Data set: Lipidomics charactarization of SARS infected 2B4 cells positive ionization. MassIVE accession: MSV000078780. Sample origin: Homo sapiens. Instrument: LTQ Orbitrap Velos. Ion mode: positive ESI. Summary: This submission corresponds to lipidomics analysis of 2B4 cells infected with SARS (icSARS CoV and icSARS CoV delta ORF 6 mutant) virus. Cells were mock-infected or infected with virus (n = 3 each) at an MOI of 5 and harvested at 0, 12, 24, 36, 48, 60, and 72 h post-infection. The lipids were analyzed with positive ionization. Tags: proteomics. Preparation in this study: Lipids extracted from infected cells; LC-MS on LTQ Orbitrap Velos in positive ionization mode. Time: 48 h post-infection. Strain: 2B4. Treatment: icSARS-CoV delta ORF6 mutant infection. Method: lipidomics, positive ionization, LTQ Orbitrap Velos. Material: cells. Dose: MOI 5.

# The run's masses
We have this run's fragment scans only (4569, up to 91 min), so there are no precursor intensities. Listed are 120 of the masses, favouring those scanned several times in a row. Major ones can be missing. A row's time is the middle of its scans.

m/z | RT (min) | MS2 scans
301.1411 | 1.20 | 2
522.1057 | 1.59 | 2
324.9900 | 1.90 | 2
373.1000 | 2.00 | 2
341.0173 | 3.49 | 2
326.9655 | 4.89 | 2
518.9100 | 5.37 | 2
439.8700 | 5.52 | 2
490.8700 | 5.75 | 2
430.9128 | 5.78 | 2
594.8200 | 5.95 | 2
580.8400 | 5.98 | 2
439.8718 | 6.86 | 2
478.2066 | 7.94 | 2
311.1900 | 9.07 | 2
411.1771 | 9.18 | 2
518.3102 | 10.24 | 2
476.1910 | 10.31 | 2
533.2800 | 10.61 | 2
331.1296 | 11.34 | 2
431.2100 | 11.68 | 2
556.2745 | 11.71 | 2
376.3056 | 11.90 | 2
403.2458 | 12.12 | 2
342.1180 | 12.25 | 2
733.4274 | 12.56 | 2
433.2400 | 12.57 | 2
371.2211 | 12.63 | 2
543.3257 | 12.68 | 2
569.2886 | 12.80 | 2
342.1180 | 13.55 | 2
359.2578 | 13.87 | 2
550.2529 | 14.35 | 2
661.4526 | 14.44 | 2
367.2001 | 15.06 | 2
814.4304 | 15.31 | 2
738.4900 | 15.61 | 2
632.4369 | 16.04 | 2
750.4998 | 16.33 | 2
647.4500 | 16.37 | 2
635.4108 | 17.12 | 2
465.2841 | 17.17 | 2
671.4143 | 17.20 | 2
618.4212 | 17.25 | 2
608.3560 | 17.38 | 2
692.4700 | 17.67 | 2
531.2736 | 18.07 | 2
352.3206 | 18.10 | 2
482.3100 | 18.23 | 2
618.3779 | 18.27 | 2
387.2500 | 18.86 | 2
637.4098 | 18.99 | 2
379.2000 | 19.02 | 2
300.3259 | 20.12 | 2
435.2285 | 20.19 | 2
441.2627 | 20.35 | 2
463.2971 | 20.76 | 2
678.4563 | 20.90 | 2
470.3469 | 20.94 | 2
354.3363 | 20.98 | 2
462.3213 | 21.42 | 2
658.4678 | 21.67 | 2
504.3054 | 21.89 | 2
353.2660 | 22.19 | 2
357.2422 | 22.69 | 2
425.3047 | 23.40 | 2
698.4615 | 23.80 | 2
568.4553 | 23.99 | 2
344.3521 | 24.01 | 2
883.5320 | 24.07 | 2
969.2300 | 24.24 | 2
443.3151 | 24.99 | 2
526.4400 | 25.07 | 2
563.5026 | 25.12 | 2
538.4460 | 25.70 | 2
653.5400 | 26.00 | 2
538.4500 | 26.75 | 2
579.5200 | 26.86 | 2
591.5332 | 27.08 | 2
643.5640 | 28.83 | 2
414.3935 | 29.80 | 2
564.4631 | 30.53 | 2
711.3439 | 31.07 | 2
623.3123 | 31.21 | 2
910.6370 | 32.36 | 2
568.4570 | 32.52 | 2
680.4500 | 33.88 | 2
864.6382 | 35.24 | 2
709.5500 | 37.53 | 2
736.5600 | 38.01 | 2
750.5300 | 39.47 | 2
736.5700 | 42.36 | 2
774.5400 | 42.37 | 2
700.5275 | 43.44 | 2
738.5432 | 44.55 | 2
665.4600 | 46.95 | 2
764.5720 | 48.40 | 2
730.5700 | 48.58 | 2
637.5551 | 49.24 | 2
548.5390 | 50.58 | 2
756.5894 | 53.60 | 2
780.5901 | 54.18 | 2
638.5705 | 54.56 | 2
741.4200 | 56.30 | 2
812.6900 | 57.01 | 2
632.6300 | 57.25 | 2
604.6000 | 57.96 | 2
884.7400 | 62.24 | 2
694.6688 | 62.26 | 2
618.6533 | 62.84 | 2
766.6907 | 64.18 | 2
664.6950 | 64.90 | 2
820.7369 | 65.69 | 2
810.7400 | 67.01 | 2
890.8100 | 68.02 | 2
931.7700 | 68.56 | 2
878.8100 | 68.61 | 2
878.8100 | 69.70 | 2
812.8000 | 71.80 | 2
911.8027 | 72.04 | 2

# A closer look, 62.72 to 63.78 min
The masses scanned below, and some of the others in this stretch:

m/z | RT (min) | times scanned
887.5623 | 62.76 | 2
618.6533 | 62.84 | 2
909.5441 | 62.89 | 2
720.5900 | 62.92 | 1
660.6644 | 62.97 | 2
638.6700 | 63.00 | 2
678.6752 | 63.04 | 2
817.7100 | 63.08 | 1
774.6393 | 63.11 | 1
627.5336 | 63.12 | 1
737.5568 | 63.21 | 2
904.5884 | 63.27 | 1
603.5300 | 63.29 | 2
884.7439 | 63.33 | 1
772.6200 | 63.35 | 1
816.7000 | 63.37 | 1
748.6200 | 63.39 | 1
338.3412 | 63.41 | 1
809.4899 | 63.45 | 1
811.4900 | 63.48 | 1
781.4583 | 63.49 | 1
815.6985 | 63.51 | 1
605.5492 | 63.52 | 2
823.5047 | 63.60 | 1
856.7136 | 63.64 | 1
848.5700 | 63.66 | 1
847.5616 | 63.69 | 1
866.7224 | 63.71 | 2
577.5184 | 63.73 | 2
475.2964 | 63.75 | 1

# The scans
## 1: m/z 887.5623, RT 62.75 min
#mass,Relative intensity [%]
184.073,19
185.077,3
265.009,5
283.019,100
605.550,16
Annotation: Ion C45H85NaO13P+, likely [M+Na]+ of C45H85O13P; structure open. (p = 0.99). Likely class: Glycerophospholipids.
Annotated peaks:
  283.019 C6H13NaO9P+
  265.009 C6H11NaO8P+

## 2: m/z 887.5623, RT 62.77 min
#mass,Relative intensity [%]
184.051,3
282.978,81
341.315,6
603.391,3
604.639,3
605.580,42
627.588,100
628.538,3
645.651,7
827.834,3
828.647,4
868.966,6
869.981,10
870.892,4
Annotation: The ion is C45H85NaO13P+. This scan alone may not settle the call.

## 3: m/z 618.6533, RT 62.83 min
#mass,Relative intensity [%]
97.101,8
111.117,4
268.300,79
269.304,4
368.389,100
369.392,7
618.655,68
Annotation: Ion C42H84NO+, likely [M+H]+ of C42H83NO; structure open. (p = 0.72).
Annotated peaks:
  618.655 C42H84NO+ (precursor)
  368.389 C24H50NO+
  268.300 C18H38N+
  97.101 C7H13+
Ranked candidates for C42H83NO [M+H]+:
  0.50 N-[(Z)-octadec-9-enyl]tetracosanamide, CCCCCCCCC=CCCCCCCCCNC(=O)CCCCCCCCCCCCCCCCCCCCCCC
  0.50 not listed

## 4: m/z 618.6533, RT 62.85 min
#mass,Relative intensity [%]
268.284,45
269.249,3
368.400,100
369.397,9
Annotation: The ion is C42H84NO+. This scan alone may not settle the call. (p = 0.94)

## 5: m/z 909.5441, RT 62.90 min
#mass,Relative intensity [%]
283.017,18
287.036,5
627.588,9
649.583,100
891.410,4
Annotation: Ion C47H83NaO13P+, likely [M+Na]+ of C47H83O13P; structure open. (p = 0.86).
Annotated peaks:
  627.588 C46H75+
  287.036 C9H12NaO9+

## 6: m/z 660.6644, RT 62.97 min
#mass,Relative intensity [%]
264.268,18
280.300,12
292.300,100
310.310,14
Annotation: The ion is C44H86NO2+. (p = 1.00).
Annotated peaks:
  310.310 C20H40NO+
  292.300 C20H38N+
  280.300 C19H38N+
  264.268 C18H34N+

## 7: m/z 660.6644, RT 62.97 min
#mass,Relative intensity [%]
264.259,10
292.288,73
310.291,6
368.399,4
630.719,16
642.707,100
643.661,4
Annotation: Best ion formula, uncertain: C44H86NO2+. Some main peaks are unassigned, so the spectrum may be mixed.

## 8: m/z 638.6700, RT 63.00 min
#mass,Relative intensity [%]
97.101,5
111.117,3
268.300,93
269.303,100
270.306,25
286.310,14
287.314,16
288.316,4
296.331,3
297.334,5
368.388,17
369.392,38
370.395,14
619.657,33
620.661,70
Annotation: Reads as inorganic or metal-containing ion. This scan alone may not settle the call. (p = 0.67)

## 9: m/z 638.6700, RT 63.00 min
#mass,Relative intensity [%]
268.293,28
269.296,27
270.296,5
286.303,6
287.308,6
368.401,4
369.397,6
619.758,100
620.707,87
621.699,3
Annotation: Reads as inorganic or metal-containing ion. This scan alone may not settle the call. (p = 0.64)

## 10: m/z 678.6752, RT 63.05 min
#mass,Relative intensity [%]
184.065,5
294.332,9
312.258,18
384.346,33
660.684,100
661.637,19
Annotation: Best ion formula, uncertain: C44H88NO3+. This scan alone may not settle the call.

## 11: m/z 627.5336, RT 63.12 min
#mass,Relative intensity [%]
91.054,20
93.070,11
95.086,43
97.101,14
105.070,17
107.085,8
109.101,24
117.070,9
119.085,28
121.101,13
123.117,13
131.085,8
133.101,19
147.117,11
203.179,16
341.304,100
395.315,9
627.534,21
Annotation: Ion C41H71O4+, likely [M+H-H2O]+ of C41H72O5; structure open. (p = 0.95).
Annotated peaks:
  627.534 C41H71O4+ (precursor)
  395.315 C24H43O4+
  341.304 C21H41O3+
  203.179 C15H23+
  147.117 C11H15+
  133.101 C10H13+
  131.085 C10H11+
  123.117 C9H15+
  121.101 C9H13+
  119.085 C9H11+
  117.070 C9H9+
  109.101 C8H13+
  107.085 C8H11+
  105.070 C8H9+
  97.101 C7H13+
  95.086 C7H11+
  93.070 C7H9+
  91.054 C7H7+

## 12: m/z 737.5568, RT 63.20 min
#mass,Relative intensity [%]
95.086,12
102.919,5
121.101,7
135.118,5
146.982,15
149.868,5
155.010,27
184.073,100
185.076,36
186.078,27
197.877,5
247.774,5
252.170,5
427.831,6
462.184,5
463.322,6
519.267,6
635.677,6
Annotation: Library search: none. No formula scored well. Small ions: 121.101 C9H13+, 95.086 C7H11+.

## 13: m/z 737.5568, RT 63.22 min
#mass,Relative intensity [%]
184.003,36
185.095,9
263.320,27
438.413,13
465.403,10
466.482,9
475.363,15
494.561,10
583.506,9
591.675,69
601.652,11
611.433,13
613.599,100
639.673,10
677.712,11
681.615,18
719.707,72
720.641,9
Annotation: Best ion formula, uncertain: C42H78N2O6P+. This scan alone may not settle the call.

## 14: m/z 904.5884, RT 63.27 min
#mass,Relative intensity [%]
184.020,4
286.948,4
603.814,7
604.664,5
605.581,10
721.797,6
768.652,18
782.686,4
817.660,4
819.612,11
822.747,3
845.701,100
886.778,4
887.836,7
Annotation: Best ion formula, uncertain: C47H87NO13P+. This scan alone may not settle the call. Some main peaks are unassigned, so the spectrum may be mixed.

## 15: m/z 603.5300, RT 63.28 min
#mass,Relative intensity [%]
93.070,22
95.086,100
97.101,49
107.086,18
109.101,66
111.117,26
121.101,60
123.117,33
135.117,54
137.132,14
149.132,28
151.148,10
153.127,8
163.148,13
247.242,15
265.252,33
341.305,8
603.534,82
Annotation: Ion C39H71O4+, likely [M+H-H2O]+ of C39H72O5; structure open. (p = 0.96).
Annotated peaks:
  603.534 C39H71O4+ (precursor)
  341.305 C21H41O3+
  265.252 C18H33O+
  247.242 C18H31+
  163.148 C12H19+
  153.127 C10H17O+
  151.148 C11H19+
  149.132 C11H17+
  137.132 C10H17+
  135.117 C10H15+
  123.117 C9H15+
  121.101 C9H13+
  111.117 C8H15+
  109.101 C8H13+
  107.086 C8H11+
  97.101 C7H13+
  95.086 C7H11+
  93.070 C7H9+

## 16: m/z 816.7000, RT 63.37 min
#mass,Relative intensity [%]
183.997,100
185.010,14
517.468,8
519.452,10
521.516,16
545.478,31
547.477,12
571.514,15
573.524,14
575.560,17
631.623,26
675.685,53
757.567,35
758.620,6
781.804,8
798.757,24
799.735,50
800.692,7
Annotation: Best ion formula, uncertain: C47H96N2O6P+. What was isolated is the M+1 isotope of that ion.

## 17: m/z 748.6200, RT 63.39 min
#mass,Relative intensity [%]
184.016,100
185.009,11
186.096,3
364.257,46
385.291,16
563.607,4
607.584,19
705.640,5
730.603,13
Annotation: Best ion formula, uncertain: C42H87NO7P+. (p = 0.73).
Annotated peaks:
  184.016 C7H7NO3P+

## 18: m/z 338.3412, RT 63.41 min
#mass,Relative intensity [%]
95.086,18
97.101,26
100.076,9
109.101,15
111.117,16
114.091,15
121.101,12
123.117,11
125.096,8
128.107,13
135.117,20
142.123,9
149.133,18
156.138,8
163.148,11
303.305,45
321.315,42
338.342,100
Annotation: Ion C22H44NO+, likely [M+H]+ of C22H43NO; structure open. (p = 0.97).
Annotated peaks:
  338.342 C22H44NO+ (precursor)
  321.315 C22H41O+
  303.305 C22H39+
  163.148 C12H19+
  156.138 C9H18NO+
  149.133 C11H17+
  142.123 C8H16NO+
  135.117 C10H15+
  128.107 C7H14NO+
  125.096 C8H13O+
  123.117 C9H15+
  121.101 C9H13+
  114.091 C6H12NO+
  111.117 C8H15+
  109.101 C8H13+
  100.076 C5H10NO+
  97.101 C7H13+
  95.086 C7H11+

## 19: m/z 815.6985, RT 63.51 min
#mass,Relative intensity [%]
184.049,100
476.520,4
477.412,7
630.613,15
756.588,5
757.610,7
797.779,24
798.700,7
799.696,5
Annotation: A weak lead: SM 42:1;O2, C47H96N2O6P, [M]+. (p = 0.68).
Annotated peaks:
  630.613 C46H78+•

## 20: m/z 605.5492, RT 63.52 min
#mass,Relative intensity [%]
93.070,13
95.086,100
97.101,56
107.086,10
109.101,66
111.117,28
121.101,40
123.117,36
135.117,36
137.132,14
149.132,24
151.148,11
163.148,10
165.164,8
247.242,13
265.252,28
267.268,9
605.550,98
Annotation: Ion C39H73O4+, likely [M+H-H2O]+ of C39H74O5; structure open. (p = 0.95). Likely class: Glycerolipids.
Annotated peaks:
  605.550 C39H73O4+ (precursor)
  267.268 C18H35O+
  265.252 C18H33O+
  247.242 C18H31+
  165.164 C12H21+
  163.148 C12H19+
  151.148 C11H19+
  149.132 C11H17+
  137.132 C10H17+
  135.117 C10H15+
  123.117 C9H15+
  121.101 C9H13+
  111.117 C8H15+
  109.101 C8H13+
  107.086 C8H11+
  97.101 C7H13+
  95.086 C7H11+
  93.070 C7H9+

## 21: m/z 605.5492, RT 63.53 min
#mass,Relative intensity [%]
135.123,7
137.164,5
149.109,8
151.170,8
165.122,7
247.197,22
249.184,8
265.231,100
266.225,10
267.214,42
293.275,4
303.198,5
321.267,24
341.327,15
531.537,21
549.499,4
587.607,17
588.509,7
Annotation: The ion is C39H73O4+. This scan alone may not settle the call. Some main peaks are unassigned, so the spectrum may be mixed.

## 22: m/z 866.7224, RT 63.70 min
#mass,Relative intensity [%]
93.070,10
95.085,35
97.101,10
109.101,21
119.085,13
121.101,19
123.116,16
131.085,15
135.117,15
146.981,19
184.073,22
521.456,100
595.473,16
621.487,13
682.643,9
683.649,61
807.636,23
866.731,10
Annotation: The ion is C55H96NO6+. (p = 1.00).
Annotated peaks:
  866.731 C55H96NO6+ (precursor)
  683.649 C50H83+
  621.487 C41H65O4+
  595.473 C39H63O4+
  521.456 C33H61O4+
  135.117 C10H15+
  131.085 C10H11+
  123.116 C9H15+
  121.101 C9H13+
  119.085 C9H11+
  109.101 C8H13+
  97.101 C7H13+
  95.085 C7H11+
  93.070 C7H9+

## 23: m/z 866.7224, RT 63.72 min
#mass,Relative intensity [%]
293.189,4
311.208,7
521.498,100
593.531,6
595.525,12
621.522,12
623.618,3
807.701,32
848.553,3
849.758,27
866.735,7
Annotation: Best ion formula, uncertain: C55H96NO6+.

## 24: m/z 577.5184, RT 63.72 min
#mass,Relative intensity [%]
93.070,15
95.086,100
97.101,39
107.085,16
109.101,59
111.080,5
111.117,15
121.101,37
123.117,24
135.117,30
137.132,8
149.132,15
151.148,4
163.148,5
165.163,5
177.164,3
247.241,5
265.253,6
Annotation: The ion is C37H69O4+. (p = 1.00).
Annotated peaks:
  265.253 C18H33O+
  247.241 C18H31+
  165.163 C12H21+
  163.148 C12H19+
  149.132 C11H17+
  137.132 C10H17+
  135.117 C10H15+
  123.117 C9H15+
  121.101 C9H13+
  111.117 C8H15+
  111.080 C7H11O+
  109.101 C8H13+
  107.085 C8H11+
  97.101 C7H13+
  95.086 C7H11+
  93.070 C7H9+

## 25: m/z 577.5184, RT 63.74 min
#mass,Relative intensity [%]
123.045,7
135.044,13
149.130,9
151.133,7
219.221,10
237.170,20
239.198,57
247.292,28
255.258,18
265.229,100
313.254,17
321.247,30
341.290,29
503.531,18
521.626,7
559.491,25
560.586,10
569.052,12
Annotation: Best ion formula, uncertain: C37H69O4+. Some main peaks are unassigned, so the spectrum may be mixed.

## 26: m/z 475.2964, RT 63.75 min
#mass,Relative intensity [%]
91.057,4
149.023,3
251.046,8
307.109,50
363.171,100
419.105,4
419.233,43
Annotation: Ion C28H44O4P+, likely [M+H]+ of C28H43O4P; structure open. (p = 0.98). Likely class: Organic phosphoric acids and derivatives.
Annotated peaks:
  419.233 C24H36O4P+
  363.171 C20H28O4P+
  307.109 C16H20O4P+
  251.046 C12H12O4P+
Ranked candidates for C28H43O4P [M+H]+:
  0.35 bis(2,4-ditert-butylphenyl) hydrogen phosphate, CC(C)(C)c1ccc(OP(=O)(O)Oc2ccc(C(C)(C)C)cc2C(C)(C)C)c(C(C)(C)C)c1
  0.65 not listed

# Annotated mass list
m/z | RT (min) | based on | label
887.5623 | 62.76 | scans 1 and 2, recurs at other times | probably C45H85O13P [M+Na]+ (perhaps background, or a peak's tail)
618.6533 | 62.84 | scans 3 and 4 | probably C42H83NO [M+H]+
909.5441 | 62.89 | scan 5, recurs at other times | probably C47H83O13P [M+Na]+ (perhaps background, or a peak's tail)
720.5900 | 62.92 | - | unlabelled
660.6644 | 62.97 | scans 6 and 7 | C44H86NO2+
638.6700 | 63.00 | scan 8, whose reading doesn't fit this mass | unlabelled
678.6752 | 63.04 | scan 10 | tentatively C44H88NO3+
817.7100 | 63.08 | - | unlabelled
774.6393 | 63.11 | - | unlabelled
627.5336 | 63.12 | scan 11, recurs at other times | probably C41H72O5 [M+H-H2O]+ (perhaps background, or a peak's tail)
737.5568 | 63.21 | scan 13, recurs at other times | tentatively C42H78N2O6P+ (perhaps background, or a peak's tail)
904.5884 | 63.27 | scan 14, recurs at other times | tentatively C47H87NO13P+ (the spectrum may be mixed) (perhaps background, or a peak's tail)
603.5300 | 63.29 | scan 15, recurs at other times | probably C39H72O5 [M+H-H2O]+ (perhaps background, or a peak's tail)
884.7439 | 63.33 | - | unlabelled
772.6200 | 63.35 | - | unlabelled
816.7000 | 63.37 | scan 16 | perhaps an isotope peak of C47H96N2O6P+
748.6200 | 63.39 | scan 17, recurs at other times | tentatively C42H87NO7P+ (perhaps background, or a peak's tail)
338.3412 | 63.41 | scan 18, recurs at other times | probably C22H43NO [M+H]+ (perhaps background, or a peak's tail)
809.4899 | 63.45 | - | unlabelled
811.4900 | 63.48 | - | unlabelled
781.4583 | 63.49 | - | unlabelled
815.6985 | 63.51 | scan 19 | tentatively SM 42:1;O2, C47H96N2O6P [M]+
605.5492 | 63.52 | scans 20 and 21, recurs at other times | probably C39H74O5 [M+H-H2O]+ (perhaps background, or a peak's tail)
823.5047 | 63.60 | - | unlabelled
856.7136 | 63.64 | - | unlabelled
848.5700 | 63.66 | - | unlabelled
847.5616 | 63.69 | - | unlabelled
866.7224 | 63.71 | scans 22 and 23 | C55H96NO6+
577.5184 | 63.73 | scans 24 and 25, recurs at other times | C37H69O4+ (perhaps background, or a peak's tail)
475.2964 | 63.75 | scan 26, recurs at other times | probably C28H43O4P [M+H]+ (perhaps background, or a peak's tail)